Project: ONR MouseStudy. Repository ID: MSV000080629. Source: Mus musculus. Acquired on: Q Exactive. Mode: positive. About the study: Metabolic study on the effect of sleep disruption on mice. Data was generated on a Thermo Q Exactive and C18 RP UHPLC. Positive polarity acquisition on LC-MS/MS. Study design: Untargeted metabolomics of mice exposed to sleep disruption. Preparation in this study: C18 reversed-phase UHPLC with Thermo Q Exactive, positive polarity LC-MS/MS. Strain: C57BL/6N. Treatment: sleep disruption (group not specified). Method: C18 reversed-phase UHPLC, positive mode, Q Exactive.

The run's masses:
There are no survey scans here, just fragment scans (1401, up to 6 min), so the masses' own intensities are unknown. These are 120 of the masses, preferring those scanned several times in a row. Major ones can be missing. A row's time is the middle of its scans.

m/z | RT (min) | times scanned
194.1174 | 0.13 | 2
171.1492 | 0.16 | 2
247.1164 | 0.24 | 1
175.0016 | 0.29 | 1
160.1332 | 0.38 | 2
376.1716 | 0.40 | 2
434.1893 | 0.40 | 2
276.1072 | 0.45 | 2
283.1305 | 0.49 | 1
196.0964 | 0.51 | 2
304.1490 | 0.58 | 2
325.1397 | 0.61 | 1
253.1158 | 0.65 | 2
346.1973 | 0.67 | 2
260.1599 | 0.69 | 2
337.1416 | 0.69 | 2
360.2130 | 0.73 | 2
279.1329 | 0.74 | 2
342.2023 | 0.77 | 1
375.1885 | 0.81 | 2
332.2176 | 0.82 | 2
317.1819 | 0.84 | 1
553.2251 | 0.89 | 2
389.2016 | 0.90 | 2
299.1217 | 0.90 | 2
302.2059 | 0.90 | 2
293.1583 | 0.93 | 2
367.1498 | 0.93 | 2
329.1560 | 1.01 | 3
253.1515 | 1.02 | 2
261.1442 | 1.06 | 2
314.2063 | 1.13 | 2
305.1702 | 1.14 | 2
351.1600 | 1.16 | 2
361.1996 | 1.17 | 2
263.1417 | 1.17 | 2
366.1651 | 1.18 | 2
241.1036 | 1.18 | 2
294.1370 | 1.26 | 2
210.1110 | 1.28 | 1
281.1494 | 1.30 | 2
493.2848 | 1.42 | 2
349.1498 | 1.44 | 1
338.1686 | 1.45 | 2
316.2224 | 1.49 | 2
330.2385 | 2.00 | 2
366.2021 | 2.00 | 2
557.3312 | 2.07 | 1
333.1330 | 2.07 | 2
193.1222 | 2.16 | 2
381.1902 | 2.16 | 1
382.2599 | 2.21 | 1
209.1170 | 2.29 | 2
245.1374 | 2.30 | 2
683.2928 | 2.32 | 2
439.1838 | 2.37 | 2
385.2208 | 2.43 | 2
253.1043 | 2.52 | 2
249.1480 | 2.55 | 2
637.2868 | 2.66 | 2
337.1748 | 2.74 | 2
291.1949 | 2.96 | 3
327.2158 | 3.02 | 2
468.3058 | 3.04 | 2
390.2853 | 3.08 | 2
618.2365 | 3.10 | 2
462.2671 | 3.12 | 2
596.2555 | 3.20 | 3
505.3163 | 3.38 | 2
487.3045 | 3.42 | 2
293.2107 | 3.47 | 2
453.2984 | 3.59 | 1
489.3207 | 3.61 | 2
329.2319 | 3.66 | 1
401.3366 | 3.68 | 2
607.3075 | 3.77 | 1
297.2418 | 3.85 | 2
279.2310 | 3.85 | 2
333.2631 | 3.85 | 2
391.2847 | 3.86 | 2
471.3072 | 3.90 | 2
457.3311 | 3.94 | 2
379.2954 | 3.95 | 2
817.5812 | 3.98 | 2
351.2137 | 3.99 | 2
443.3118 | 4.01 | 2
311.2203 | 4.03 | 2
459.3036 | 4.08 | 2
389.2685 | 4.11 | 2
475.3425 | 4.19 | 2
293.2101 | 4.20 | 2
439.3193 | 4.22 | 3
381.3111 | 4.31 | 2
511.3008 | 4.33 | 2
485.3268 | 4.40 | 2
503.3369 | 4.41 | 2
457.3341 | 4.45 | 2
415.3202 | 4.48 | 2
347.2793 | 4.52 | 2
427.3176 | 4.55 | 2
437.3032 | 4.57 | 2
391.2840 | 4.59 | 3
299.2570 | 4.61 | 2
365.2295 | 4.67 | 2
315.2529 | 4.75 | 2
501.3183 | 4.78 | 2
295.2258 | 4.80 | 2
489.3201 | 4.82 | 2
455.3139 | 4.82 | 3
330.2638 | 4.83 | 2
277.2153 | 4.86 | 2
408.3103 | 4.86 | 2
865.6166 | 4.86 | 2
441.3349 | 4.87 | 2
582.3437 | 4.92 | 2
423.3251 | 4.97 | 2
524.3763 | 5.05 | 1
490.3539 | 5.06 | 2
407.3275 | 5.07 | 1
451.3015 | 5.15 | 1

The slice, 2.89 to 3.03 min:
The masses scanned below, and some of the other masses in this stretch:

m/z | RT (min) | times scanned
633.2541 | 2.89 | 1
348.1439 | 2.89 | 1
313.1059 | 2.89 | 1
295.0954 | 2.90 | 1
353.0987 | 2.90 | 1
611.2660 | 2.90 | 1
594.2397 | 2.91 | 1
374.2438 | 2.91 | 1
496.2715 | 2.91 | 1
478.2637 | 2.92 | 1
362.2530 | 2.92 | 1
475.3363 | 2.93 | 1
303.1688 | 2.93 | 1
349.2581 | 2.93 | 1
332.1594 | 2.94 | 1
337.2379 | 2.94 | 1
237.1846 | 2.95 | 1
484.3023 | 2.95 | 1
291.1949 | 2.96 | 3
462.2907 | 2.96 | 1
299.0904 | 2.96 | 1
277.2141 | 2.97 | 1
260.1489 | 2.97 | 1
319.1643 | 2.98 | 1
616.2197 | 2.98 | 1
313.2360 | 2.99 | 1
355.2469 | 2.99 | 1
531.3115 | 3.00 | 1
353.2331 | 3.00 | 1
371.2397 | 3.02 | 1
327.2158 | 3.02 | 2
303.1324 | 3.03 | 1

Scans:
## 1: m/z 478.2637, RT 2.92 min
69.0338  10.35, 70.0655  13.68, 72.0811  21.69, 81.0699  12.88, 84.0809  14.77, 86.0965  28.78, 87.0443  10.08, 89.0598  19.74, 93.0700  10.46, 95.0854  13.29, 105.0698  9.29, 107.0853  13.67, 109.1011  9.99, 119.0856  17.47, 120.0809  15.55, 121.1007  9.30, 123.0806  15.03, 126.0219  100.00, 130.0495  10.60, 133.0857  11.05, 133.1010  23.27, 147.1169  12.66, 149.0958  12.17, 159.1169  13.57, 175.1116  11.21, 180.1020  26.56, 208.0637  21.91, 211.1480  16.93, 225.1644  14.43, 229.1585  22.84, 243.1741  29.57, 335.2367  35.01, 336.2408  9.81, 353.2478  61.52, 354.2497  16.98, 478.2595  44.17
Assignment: Ion C26H40NO5S+, likely [M+H-2H2O]+ of C26H43NO7S; structure open. (p = 0.70). Likely class: Steroids and steroid derivatives.
Fragment ions: 478.2595 = precursor | 353.2478 = C24H33O2+ | 335.2367 = C24H31O+ | 243.1741 = C17H23O+ | 229.1585 = C16H21O+ | 225.1644 = C17H21+ | 211.1480 = C16H19+ | 208.0637 = C7H14NO4S+ | 180.1020 = C10H14NO2+ | 175.1116 = C12H15O+ | 159.1169 = C12H15+ | 149.0958 = C10H13O+ | 147.1169 = C11H15+ | 130.0495 = C5H8NO3+ | 126.0219 = C2H8NO3S+ | 123.0806 = C8H11O+ | 120.0809 = C8H10N+ | 119.0856 = C9H11+ | 109.1011 = C8H13+ | 107.0853 = C8H11+ | 105.0698 = C8H9+ | 95.0854 = C7H11+ | 93.0700 = C7H9+ | 87.0443 = C4H7O2+ | 86.0965 = C5H12N+ | 84.0809 = C5H10N+ | 81.0699 = C6H9+ | 72.0811 = C4H10N+ | 70.0655 = C4H8N+ | 69.0338 = C4H5O+
Structure candidates, most likely first: CC(CCC(=O)NCCS(=O)(=O)O)C1CCC2C3C=CC4CC(=O)CCC4(C)C3CC(O)C12C as [M+H-H2O]+ (in silico) (7%) | CC(CCC(=O)NCCS(=O)(=O)O)C1CCC2=C3CCC4CC(=O)CCC4(C)C3C=CC21C as [M+H]+ (in silico) (4%) | none of these (89%)

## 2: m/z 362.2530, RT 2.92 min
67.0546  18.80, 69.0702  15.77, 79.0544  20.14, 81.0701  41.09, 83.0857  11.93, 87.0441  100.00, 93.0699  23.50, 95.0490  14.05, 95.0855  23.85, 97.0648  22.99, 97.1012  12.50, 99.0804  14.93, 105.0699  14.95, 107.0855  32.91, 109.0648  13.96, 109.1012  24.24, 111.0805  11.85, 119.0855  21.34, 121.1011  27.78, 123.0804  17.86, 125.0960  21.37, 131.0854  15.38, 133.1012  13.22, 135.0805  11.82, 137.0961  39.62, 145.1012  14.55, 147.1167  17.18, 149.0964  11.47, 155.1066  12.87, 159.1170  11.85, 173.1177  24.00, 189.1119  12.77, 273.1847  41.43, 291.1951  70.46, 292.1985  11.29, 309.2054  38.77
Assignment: Ion C18H36NO6+, likely [M+NH4]+ of C18H32O6; structure open. (p = 0.96).
Fragment ions: 309.2054 = C18H29O4+ | 291.1951 = C18H27O3+ | 273.1847 = C18H25O2+ | 189.1119 = C9H17O4+ | 173.1177 = C9H17O3+ | 159.1170 = C12H15+ | 155.1066 = C9H15O2+ | 149.0964 = C10H13O+ | 147.1167 = C11H15+ | 145.1012 = C11H13+ | 137.0961 = C9H13O+ | 135.0805 = C9H11O+ | 131.0854 = C10H11+ | 125.0960 = C8H13O+ | 123.0804 = C8H11O+ | 119.0855 = C9H11+ | 111.0805 = C7H11O+ | 109.1012 = C8H13+ | 109.0648 = C7H9O+ | 107.0855 = C8H11+ | 105.0699 = C8H9+ | 99.0804 = C6H11O+ | 97.1012 = C7H13+ | 97.0648 = C6H9O+ | 95.0855 = C7H11+ | 95.0490 = C6H7O+ | 93.0699 = C7H9+ | 87.0441 = C4H7O2+ | 83.0857 = C6H11+ | 81.0701 = C6H9+ | 79.0544 = C6H7+ | 69.0702 = C5H9+ | 67.0546 = C5H7+
Structure candidates for C18H32O6 [M+NH4]+, most likely first: delta14-10-PhytoF, CCC(O)C=CC1OC(C(O)CCCCCCCC(=O)O)CC1O (13%) | delta14-9-PhytoF, CCC(O)C=CC(O)C1CC(O)C(CCCCCCCC(=O)O)O1 (9%) | delta10-13-PhytoF, CCC1OC(C(O)C=CC(O)CCCCCCCC(=O)O)CC1O (4%) | FA 18:2+4O, CCC(O)C1CC(O)C(C=CC(O)CCCCCCCC(=O)O)O1 (4%) | none of these (70%)

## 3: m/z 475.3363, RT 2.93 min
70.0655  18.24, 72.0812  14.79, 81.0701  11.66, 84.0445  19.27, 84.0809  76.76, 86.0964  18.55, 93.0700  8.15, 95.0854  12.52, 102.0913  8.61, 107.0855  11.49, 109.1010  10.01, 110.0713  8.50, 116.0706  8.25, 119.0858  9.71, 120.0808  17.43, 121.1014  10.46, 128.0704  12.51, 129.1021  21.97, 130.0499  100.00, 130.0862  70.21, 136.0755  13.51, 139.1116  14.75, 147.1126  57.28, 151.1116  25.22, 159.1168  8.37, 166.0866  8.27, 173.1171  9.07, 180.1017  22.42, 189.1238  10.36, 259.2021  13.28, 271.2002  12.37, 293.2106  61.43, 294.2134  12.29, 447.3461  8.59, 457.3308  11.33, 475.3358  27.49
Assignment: Low-mass fragments fit 159.1168 C12H15+, 147.1126 C6H15N2O2+, 130.0499 C5H8NO3+, 120.0808 C8H10N+, 119.0858 C9H11+, 116.0706 C5H10NO2+, 109.1010 C8H13+, 107.0855 C8H11+, 95.0854 C7H11+, 93.0700 C7H9+, 86.0964 C5H12N+, 84.0809 C5H10N+, 84.0445 C4H6NO+, 81.0701 C6H9+, 72.0812 C4H10N+, 70.0655 C4H8N+.

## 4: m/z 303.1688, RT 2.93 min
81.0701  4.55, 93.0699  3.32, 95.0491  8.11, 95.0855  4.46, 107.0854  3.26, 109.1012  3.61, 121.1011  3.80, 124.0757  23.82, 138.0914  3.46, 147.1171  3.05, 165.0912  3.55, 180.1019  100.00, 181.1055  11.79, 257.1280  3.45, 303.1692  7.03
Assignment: Best ion formula, uncertain: C17H23N2O3+. May be an in-source fragment. (p = 0.53).
Fragment ions: 303.1692 = precursor | 180.1019 = C10H14NO2+ | 124.0757 = C7H10NO+ | 95.0855 = C7H11+ | 95.0491 = C6H7O+ | 81.0701 = C6H9+

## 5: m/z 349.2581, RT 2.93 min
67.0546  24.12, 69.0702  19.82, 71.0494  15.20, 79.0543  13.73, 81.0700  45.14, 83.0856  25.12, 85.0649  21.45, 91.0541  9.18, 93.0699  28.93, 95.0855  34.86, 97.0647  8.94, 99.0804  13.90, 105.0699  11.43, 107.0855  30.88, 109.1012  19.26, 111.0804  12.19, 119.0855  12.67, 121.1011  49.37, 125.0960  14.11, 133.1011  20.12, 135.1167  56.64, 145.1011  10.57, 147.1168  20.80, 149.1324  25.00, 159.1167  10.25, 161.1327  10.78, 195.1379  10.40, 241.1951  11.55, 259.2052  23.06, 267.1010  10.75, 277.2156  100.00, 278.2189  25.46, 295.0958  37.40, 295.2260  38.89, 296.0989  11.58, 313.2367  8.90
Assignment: Ion C18H37O6+, likely [M+H]+ of C18H36O6; structure open. (p = 0.98). Likely class: Fatty Acyls.
Fragment ions: 313.2367 = C18H33O4+ | 295.2260 = C18H31O3+ | 277.2156 = C18H29O2+ | 259.2052 = C18H27O+ | 161.1327 = C12H17+ | 159.1167 = C12H15+ | 149.1324 = C11H17+ | 147.1168 = C11H15+ | 145.1011 = C11H13+ | 135.1167 = C10H15+ | 125.0960 = C8H13O+ | 119.0855 = C9H11+ | 111.0804 = C7H11O+ | 109.1012 = C8H13+ | 107.0855 = C8H11+ | 105.0699 = C8H9+ | 99.0804 = C6H11O+ | 97.0647 = C6H9O+ | 95.0855 = C7H11+ | 93.0699 = C7H9+ | 91.0541 = C7H7+ | 85.0649 = C5H9O+ | 83.0856 = C6H11+ | 81.0700 = C6H9+ | 79.0543 = C6H7+ | 71.0494 = C4H7O+ | 69.0702 = C5H9+ | 67.0546 = C5H7+
Structure candidates for C18H36O6 [M+H]+, most likely first: 9,10,12,13-Tetrahydroxyoctadecanoic acid, CCCCCC(O)C(O)CC(O)C(O)CCCCCCCC(=O)O (19%) | O=C(O)CCCCCCCC(O)CCC(O)C(O)CCCCCO (in silico) (5%) | none of these (76%)

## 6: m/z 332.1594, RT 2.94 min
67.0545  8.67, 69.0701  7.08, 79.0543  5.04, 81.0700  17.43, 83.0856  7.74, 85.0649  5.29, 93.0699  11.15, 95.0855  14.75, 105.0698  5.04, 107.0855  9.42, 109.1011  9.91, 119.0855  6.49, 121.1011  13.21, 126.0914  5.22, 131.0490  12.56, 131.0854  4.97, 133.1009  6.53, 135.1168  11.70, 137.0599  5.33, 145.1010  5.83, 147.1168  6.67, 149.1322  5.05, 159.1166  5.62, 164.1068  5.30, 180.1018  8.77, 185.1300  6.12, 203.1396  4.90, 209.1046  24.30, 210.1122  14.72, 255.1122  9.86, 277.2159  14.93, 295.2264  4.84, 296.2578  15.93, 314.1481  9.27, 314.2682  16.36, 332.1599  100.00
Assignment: Best ion formula, uncertain: C17H22N3O4+. This scan alone may not settle the call. (p = 0.86).
Fragment ions: 332.1599 = precursor | 314.1481 = C17H20N3O3+ | 255.1122 = C15H15N2O2+ | 210.1122 = C11H16NO3+ | 209.1046 = C11H15NO3+• | 180.1018 = C10H14NO2+ | 164.1068 = C10H14NO+ | 159.1166 = C12H15+ | 149.1322 = C11H17+ | 147.1168 = C11H15+ | 145.1010 = C11H13+ | 137.0599 = C8H9O2+ | 135.1168 = C10H15+ | 131.0854 = C10H11+ | 131.0490 = C9H7O+ | 126.0914 = C7H12NO+ | 119.0855 = C9H11+ | 109.1011 = C8H13+ | 107.0855 = C8H11+ | 105.0698 = C8H9+ | 95.0855 = C7H11+ | 93.0699 = C7H9+ | 85.0649 = C5H9O+ | 83.0856 = C6H11+ | 81.0700 = C6H9+ | 79.0543 = C6H7+ | 69.0701 = C5H9+ | 67.0545 = C5H7+
Structure candidates for C17H18N2O4 [M+NH4]+, most likely first: DMCM, CCc1c(C(=O)OC)ncc2[nH]c3cc(OC)c(OC)cc3c12 (29%) | none of these (71%)

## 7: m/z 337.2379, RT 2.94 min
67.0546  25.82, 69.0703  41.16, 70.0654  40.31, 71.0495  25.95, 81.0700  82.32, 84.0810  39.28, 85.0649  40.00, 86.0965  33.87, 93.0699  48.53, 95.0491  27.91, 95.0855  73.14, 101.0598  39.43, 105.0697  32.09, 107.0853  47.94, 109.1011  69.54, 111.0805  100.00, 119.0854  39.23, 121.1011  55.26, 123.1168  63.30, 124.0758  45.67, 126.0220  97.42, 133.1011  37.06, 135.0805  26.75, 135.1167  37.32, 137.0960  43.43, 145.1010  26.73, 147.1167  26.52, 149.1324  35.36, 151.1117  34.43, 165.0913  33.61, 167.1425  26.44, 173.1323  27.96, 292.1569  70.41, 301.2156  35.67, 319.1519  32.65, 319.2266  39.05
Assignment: Mass differences fit H2O to 319.2266. Low-mass fragments fit 173.1323 C13H17+, 149.1324 C11H17+, 147.1167 C11H15+, 145.1010 C11H13+, 135.1167 C10H15+, 124.0758 C7H10NO+, 123.1168 C9H15+, 119.0854 C9H11+, 109.1011 C8H13+, 107.0853 C8H11+, 105.0697 C8H9+, 95.0855 C7H11+, 93.0699 C7H9+, 86.0965 C5H12N+, 85.0649 C5H9O+, 84.0810 C5H10N+, 81.0700 C6H9+, 71.0495 C4H7O+, 70.0654 C4H8N+, 69.0703 C5H9+, 67.0546 C5H7+.

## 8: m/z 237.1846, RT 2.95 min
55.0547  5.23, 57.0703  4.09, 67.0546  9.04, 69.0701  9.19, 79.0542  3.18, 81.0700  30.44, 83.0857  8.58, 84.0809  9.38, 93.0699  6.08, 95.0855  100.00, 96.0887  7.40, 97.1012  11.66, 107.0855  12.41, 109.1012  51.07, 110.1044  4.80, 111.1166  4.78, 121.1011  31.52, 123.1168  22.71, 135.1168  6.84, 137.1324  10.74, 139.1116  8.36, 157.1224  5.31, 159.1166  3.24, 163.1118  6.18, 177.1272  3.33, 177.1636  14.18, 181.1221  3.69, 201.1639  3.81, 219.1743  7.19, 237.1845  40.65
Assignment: Ion C15H25O2+, likely [M+H]+ of C15H24O2; structure open. (p = 0.87).
Fragment ions: 237.1845 = precursor | 219.1743 = C15H23O+ | 177.1636 = C13H21+ | 163.1118 = C11H15O+ | 157.1224 = C9H17O2+ | 139.1116 = C9H15O+ | 137.1324 = C10H17+ | 135.1168 = C10H15+ | 123.1168 = C9H15+ | 111.1166 = C8H15+ | 109.1012 = C8H13+ | 107.0855 = C8H11+ | 97.1012 = C7H13+ | 95.0855 = C7H11+ | 93.0699 = C7H9+ | 83.0857 = C6H11+ | 81.0700 = C6H9+ | 69.0701 = C5H9+ | 67.0546 = C5H7+ | 57.0703 = C4H9+ | 55.0547 = C4H7+

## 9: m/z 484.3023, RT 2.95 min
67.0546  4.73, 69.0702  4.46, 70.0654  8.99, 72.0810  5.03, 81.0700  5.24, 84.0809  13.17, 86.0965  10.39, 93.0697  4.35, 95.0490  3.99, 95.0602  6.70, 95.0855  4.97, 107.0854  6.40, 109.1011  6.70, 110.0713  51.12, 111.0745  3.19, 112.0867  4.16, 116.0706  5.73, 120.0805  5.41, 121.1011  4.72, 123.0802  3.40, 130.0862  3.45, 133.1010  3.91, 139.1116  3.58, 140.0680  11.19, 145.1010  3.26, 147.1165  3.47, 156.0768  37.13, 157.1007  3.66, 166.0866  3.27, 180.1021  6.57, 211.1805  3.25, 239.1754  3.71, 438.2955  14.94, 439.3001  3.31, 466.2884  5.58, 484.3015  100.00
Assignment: Ion C24H42N3O7+, likely [M+H]+ of C24H41N3O7; structure open. (p = 0.75). Likely class: Carboxylic acids and derivatives. This scan alone may not settle the call.
Fragment ions: 484.3015 = precursor | 466.2884 = C24H40N3O6+ | 438.2955 = C23H40N3O5+ | 239.1754 = C13H23N2O2+ | 211.1805 = C12H23N2O+ | 180.1021 = C10H14NO2+ | 166.0866 = C9H12NO2+ | 157.1007 = C12H13+ | 156.0768 = C6H10N3O2+ | 147.1165 = C11H15+ | 145.1010 = C11H13+ | 139.1116 = C9H15O+ | 130.0862 = C6H12NO2+ | 123.0802 = C8H11O+ | 120.0805 = C8H10N+ | 116.0706 = C5H10NO2+ | 112.0867 = C5H10N3+ | 110.0713 = C5H8N3+ | 109.1011 = C8H13+ | 107.0854 = C8H11+ | 95.0855 = C7H11+ | 95.0602 = C5H7N2+ | 95.0490 = C6H7O+ | 93.0697 = C7H9+ | 86.0965 = C5H12N+ | 84.0809 = C5H10N+ | 81.0700 = C6H9+ | 72.0810 = C4H10N+ | 70.0654 = C4H8N+ | 69.0702 = C5H9+ | 67.0546 = C5H7+

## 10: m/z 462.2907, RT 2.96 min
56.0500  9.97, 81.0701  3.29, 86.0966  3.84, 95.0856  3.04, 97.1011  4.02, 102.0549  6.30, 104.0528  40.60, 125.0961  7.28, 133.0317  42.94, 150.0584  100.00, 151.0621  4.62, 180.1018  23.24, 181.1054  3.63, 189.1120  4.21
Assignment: Best ion formula, uncertain: C23H44NO6S+. (p = 0.72).
Fragment ions: 189.1120 = C9H17O4+ | 180.1018 = C10H14NO2+ | 150.0584 = C5H12NO2S+ | 133.0317 = C5H9O2S+ | 125.0961 = C8H13O+ | 104.0528 = C4H10NS+ | 102.0549 = C4H8NO2+ | 97.1011 = C7H13+ | 56.0500 = C3H6N+

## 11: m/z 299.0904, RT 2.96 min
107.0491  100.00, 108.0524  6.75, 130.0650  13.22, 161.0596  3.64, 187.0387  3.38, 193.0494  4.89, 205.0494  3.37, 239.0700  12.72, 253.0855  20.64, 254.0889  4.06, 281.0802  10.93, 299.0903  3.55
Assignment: Ion C17H15O5+, likely [M+H]+ of C17H14O5; structure open. (p = 0.90).
Fragment ions: 299.0903 = precursor | 281.0802 = C17H13O4+ | 253.0855 = C16H13O3+ | 239.0700 = C15H11O3+ | 193.0494 = C10H9O4+ | 107.0491 = C7H7O+
Structure candidates for C17H14O5 [M+H]+, most likely first: O=C1C=C(c2ccc(O)cc2O)C(Cc2ccc(O)cc2)O1 (50%) | Eutypoid D, O=C1OCC(Cc2ccc(O)cc2)=C1c1cc(O)cc(O)c1 (4%) | O=C(O)C=C1c2ccc(O)cc2OC1Cc1ccc(O)cc1 (4%) | none of these (42%)

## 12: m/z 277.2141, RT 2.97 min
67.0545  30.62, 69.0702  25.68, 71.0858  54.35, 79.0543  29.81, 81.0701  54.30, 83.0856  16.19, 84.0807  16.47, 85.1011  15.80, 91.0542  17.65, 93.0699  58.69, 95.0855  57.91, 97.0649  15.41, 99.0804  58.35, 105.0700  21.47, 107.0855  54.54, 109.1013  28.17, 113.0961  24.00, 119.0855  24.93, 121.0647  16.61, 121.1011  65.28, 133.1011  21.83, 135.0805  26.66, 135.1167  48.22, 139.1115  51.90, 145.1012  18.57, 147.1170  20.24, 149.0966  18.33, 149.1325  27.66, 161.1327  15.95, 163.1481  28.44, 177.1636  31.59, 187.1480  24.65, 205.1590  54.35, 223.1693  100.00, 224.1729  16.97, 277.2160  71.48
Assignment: The ion is best explained as C18H29O2+.
Fragment ions: 277.2160 = precursor | 223.1693 = C14H23O2+ | 205.1590 = C14H21O+ | 187.1480 = C14H19+ | 177.1636 = C13H21+ | 163.1481 = C12H19+ | 161.1327 = C12H17+ | 149.1325 = C11H17+ | 149.0966 = C10H13O+ | 147.1170 = C11H15+ | 145.1012 = C11H13+ | 139.1115 = C9H15O+ | 135.1167 = C10H15+ | 135.0805 = C9H11O+ | 121.0647 = C8H9O+ | 119.0855 = C9H11+ | 113.0961 = C7H13O+ | 109.1013 = C8H13+ | 107.0855 = C8H11+ | 105.0700 = C8H9+ | 99.0804 = C6H11O+ | 97.0649 = C6H9O+ | 95.0855 = C7H11+ | 93.0699 = C7H9+ | 91.0542 = C7H7+ | 85.1011 = C6H13+ | 83.0856 = C6H11+ | 81.0701 = C6H9+ | 79.0543 = C6H7+ | 71.0858 = C5H11+ | 69.0702 = C5H9+ | 67.0545 = C5H7+

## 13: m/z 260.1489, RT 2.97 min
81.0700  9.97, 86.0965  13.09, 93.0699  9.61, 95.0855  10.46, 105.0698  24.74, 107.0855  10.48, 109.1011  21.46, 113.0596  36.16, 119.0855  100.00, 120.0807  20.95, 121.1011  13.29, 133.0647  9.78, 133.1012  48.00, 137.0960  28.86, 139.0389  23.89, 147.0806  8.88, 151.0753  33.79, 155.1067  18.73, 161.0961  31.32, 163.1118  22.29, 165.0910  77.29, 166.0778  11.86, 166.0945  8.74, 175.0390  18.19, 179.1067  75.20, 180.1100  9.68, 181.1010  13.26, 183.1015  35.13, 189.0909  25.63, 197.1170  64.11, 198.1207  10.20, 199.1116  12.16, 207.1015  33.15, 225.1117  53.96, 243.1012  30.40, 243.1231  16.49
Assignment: The ion is C12H22NO5+. (p = 1.00).
Fragment ions: 243.1231 = C12H19O5+ | 225.1117 = C12H17O4+ | 207.1015 = C12H15O3+ | 197.1170 = C11H17O3+ | 189.0909 = C12H13O2+ | 183.1015 = C10H15O3+ | 179.1067 = C11H15O2+ | 165.0910 = C10H13O2+ | 163.1118 = C11H15O+ | 161.0961 = C11H13O+ | 155.1067 = C9H15O2+ | 151.0753 = C9H11O2+ | 147.0806 = C10H11O+ | 139.0389 = C7H7O3+ | 137.0960 = C9H13O+ | 133.0647 = C9H9O+ | 119.0855 = C9H11+ | 113.0596 = C6H9O2+ | 109.1011 = C8H13+ | 107.0855 = C8H11+ | 105.0698 = C8H9+ | 95.0855 = C7H11+ | 93.0699 = C7H9+ | 81.0700 = C6H9+

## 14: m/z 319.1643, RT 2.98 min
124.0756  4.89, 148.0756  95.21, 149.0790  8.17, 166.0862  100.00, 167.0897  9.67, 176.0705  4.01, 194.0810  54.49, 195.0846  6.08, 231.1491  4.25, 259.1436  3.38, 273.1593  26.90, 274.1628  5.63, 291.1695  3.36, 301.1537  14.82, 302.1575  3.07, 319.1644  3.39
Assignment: Ion C17H23N2O4+, likely [M+H]+ of C17H22N2O4; structure open. (p = 0.96).
Fragment ions: 319.1644 = precursor | 301.1537 = C17H21N2O3+ | 273.1593 = C16H21N2O2+ | 231.1491 = C14H19N2O+ | 194.0810 = C10H12NO3+ | 176.0705 = C10H10NO2+ | 166.0862 = C9H12NO2+ | 148.0756 = C9H10NO+ | 124.0756 = C7H10NO+

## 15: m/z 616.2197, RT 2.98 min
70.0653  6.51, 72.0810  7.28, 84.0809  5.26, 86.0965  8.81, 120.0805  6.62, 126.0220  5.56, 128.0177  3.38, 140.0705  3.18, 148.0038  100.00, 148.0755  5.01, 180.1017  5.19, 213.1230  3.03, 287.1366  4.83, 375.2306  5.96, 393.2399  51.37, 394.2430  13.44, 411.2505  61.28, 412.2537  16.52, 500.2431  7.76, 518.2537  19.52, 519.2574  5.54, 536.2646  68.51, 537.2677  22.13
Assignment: Ion C26H43NNaO10S2+, likely [M+Na]+ of C26H43NO10S2; structure open. (p = 0.97). Likely class: Steroids and steroid derivatives.
Fragment ions: 536.2646 = C26H43NNaO7S+ | 518.2537 = C26H41NNaO6S+ | 411.2505 = C24H36NaO4+ | 180.1017 = C10H14NO2+ | 148.0755 = C9H10NO+ | 126.0220 = C2H8NO3S+ | 120.0805 = C8H10N+ | 86.0965 = C5H12N+ | 84.0809 = C5H10N+ | 72.0810 = C4H10N+ | 70.0653 = C4H8N+
Structure candidates for C26H43NO10S2 [M+Na]+, most likely first: CC(CCC(=O)NCCS(=O)(=O)O)C1CCC2C3C(=O)CC4CC(OS(=O)(=O)O)CCC4(C)C3CC(O)C12C (in silico) (7%) | CC(CCC(=O)NCCS(=O)(=O)O)C1CCC2C3C(OS(=O)(=O)O)CC4CC(=O)CCC4(C)C3CC(O)C12C (in silico) (4%) | none of these (89%)

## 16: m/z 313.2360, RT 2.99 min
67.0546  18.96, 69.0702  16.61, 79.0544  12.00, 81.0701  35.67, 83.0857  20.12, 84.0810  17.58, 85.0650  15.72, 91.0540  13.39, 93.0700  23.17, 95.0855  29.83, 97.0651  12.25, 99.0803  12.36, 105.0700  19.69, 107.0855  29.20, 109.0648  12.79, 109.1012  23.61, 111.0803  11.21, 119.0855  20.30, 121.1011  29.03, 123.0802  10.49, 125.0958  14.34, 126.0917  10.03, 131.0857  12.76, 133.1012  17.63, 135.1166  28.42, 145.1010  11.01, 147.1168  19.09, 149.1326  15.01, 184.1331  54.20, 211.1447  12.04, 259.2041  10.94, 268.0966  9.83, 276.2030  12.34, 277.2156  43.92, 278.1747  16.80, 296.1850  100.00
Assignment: Appears at about the same time as scan 5, and the two masses fit one molecule, C18H36O6, as [M+H]+ there and [M+H-2H2O]+ here. Going by this scan only: Mass differences fit 2 H2O to 277.2156, 3 H2O to 259.2041. Low-mass fragments fit 149.1326 C11H17+, 135.1166 C10H15+, 109.1012 C8H13+, 107.0855 C8H11+, 105.0700 C8H9+, 97.0651 C6H9O+, 95.0855 C7H11+, 93.0700 C7H9+, 91.0540 C7H7+, 85.0650 C5H9O+, 84.0810 C5H10N+, 83.0857 C6H11+, 81.0701 C6H9+, 79.0544 C6H7+, 69.0702 C5H9+, 67.0546 C5H7+.

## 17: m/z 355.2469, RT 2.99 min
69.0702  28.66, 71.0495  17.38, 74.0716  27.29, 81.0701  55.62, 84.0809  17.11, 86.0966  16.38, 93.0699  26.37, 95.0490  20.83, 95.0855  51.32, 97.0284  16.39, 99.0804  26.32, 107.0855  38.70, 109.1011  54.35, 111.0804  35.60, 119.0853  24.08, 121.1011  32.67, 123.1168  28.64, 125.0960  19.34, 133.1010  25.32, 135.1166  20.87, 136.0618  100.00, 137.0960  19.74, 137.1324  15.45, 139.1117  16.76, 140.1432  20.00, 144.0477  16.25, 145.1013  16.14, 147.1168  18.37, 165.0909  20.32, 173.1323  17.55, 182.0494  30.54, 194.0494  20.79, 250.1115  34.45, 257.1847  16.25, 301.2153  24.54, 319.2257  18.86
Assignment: Mass differences fit 2 H2O to 319.2257, 3 H2O to 301.2153. Low-mass fragments fit 173.1323 C13H17+, 147.1168 C11H15+, 145.1013 C11H13+, 140.1432 C9H18N+, 137.1324 C10H17+, 135.1166 C10H15+, 123.1168 C9H15+, 119.0853 C9H11+, 109.1011 C8H13+, 107.0855 C8H11+, 95.0855 C7H11+, 93.0699 C7H9+, 86.0966 C5H12N+, 84.0809 C5H10N+, 81.0701 C6H9+, 74.0716 C2H8N3+, 71.0495 C4H7O+, 69.0702 C5H9+.

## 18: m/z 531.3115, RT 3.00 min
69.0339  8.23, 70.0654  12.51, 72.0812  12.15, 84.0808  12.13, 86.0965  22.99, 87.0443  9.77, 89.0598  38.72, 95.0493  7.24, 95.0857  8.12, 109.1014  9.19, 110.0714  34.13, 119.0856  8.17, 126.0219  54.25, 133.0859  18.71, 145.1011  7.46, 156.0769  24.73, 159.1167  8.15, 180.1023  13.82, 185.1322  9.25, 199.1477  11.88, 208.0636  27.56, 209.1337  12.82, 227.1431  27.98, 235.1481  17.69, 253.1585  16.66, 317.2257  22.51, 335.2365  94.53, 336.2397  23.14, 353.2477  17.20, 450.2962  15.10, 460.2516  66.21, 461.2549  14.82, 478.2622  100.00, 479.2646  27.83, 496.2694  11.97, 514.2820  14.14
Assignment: Comes out with scan 1, and together they fit one molecule, C26H43NO7S, as [M+H-2H2O]+ there and [M+NH4]+ here. Tentatively 7-oxo-taurodeoxycholate, CC(CCC(=O)NCCS(=O)(=O)O)C1CCC2C3C(=O)CC4CC(O)CCC4(C)C3CC(O)C12C or a related isomer (C26H43NO7S, [M+NH4]+). (p = 0.50). Likely class: Steroids and steroid derivatives.
Fragment ions: 514.2820 = C26H44NO7S+ | 478.2622 = C26H40NO5S+ | 460.2516 = C26H38NO4S+ | 450.2962 = C26H42O6+• | 227.1431 = C16H19O+ | 208.0636 = C7H14NO4S+ | 199.1477 = C15H19+ | 185.1322 = C14H17+ | 180.1023 = C10H14NO2+ | 159.1167 = C12H15+ | 145.1011 = C11H13+ | 126.0219 = C2H8NO3S+ | 119.0856 = C9H11+ | 109.1014 = C8H13+ | 95.0857 = C7H11+ | 95.0493 = C6H7O+ | 87.0443 = C4H7O2+ | 86.0965 = C5H12N+ | 84.0808 = C5H10N+ | 72.0812 = C4H10N+ | 70.0654 = C4H8N+ | 69.0339 = C4H5O+
Structure candidates for C26H43NO7S [M+NH4]+, most likely first: 7-oxo-taurodeoxycholate, CC(CCC(=O)NCCS(=O)(=O)O)C1CCC2C3C(=O)CC4CC(O)CCC4(C)C3CC(O)C12C (39%) | none of these (61%)

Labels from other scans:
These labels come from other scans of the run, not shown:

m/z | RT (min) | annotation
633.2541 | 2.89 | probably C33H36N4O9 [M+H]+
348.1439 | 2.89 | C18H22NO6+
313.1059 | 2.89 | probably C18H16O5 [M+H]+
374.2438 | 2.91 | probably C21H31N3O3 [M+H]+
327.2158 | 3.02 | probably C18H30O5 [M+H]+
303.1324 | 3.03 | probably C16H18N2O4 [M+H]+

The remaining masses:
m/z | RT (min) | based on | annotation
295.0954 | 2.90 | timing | probably [M+H-H2O]+ of the molecule that gives 313.1059 (C18H16O5)
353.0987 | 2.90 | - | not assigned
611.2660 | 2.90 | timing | probably [M+NH4]+ of the molecule that gives 616.2197 (C26H43NO10S2)
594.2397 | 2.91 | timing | probably [M+H]+ of the molecule that gives 616.2197 (C26H43NO10S2)
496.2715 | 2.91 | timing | probably [M+H-H2O]+ of the molecule that gives 531.3115 (tentatively 7-oxo-taurodeoxycholate or an isomer)
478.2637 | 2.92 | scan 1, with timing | probably [M+H-2H2O]+ of the molecule that gives 531.3115 (tentatively 7-oxo-taurodeoxycholate or an isomer)
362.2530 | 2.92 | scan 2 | probably C18H32O6 [M+NH4]+
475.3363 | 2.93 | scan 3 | not assigned
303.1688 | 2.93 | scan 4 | tentatively C17H23N2O3+
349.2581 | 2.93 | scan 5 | probably C18H36O6 [M+H]+
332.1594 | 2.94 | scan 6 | tentatively C17H22N3O4+
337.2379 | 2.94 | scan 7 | not assigned
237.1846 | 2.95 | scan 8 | probably C15H24O2 [M+H]+
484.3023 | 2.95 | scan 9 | probably C24H41N3O7 [M+H]+
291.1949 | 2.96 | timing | probably [M+H-2H2O]+ of the molecule that gives 327.2158 (C18H30O5)
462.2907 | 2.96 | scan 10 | tentatively C23H44NO6S+
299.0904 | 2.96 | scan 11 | probably C17H14O5 [M+H]+
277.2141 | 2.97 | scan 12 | C18H29O2+
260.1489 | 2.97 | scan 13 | C12H22NO5+
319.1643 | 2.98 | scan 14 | probably C17H22N2O4 [M+H]+
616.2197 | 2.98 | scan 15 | probably C26H43NO10S2 [M+Na]+
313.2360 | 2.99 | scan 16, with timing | probably [M+H-2H2O]+ of the molecule that gives 349.2581 (C18H36O6)
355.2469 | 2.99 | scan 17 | not assigned
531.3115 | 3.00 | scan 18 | tentatively 7-oxo-taurodeoxycholate or an isomer, C26H43NO7S [M+NH4]+
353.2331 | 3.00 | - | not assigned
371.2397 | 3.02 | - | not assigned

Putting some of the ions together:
- At 2.89 min, 2 masses probably come from one molecule, C18H16O5: 313.1059 [M+H]+ and 295.0954 [M+H-H2O]+.
- At 2.93 min, 2 masses probably come from one molecule, C18H36O6: 349.2581 [M+H]+ and 313.2360 [M+H-2H2O]+.
- At 2.98 min, 3 masses probably come from one molecule, C26H43NO10S2: 616.2197 [M+Na]+, 594.2397 [M+H]+ and 611.2660 [M+NH4]+.
- At 3.00 min, 3 masses probably come from one molecule, tentatively 7-oxo-taurodeoxycholate or an isomer (C26H43NO7S): 531.3115 [M+NH4]+, 496.2715 [M+H-H2O]+ and 478.2637 [M+H-2H2O]+.
- At 3.02 min, 2 masses probably come from one molecule, C18H30O5: 327.2158 [M+H]+ and 291.1949 [M+H-2H2O]+.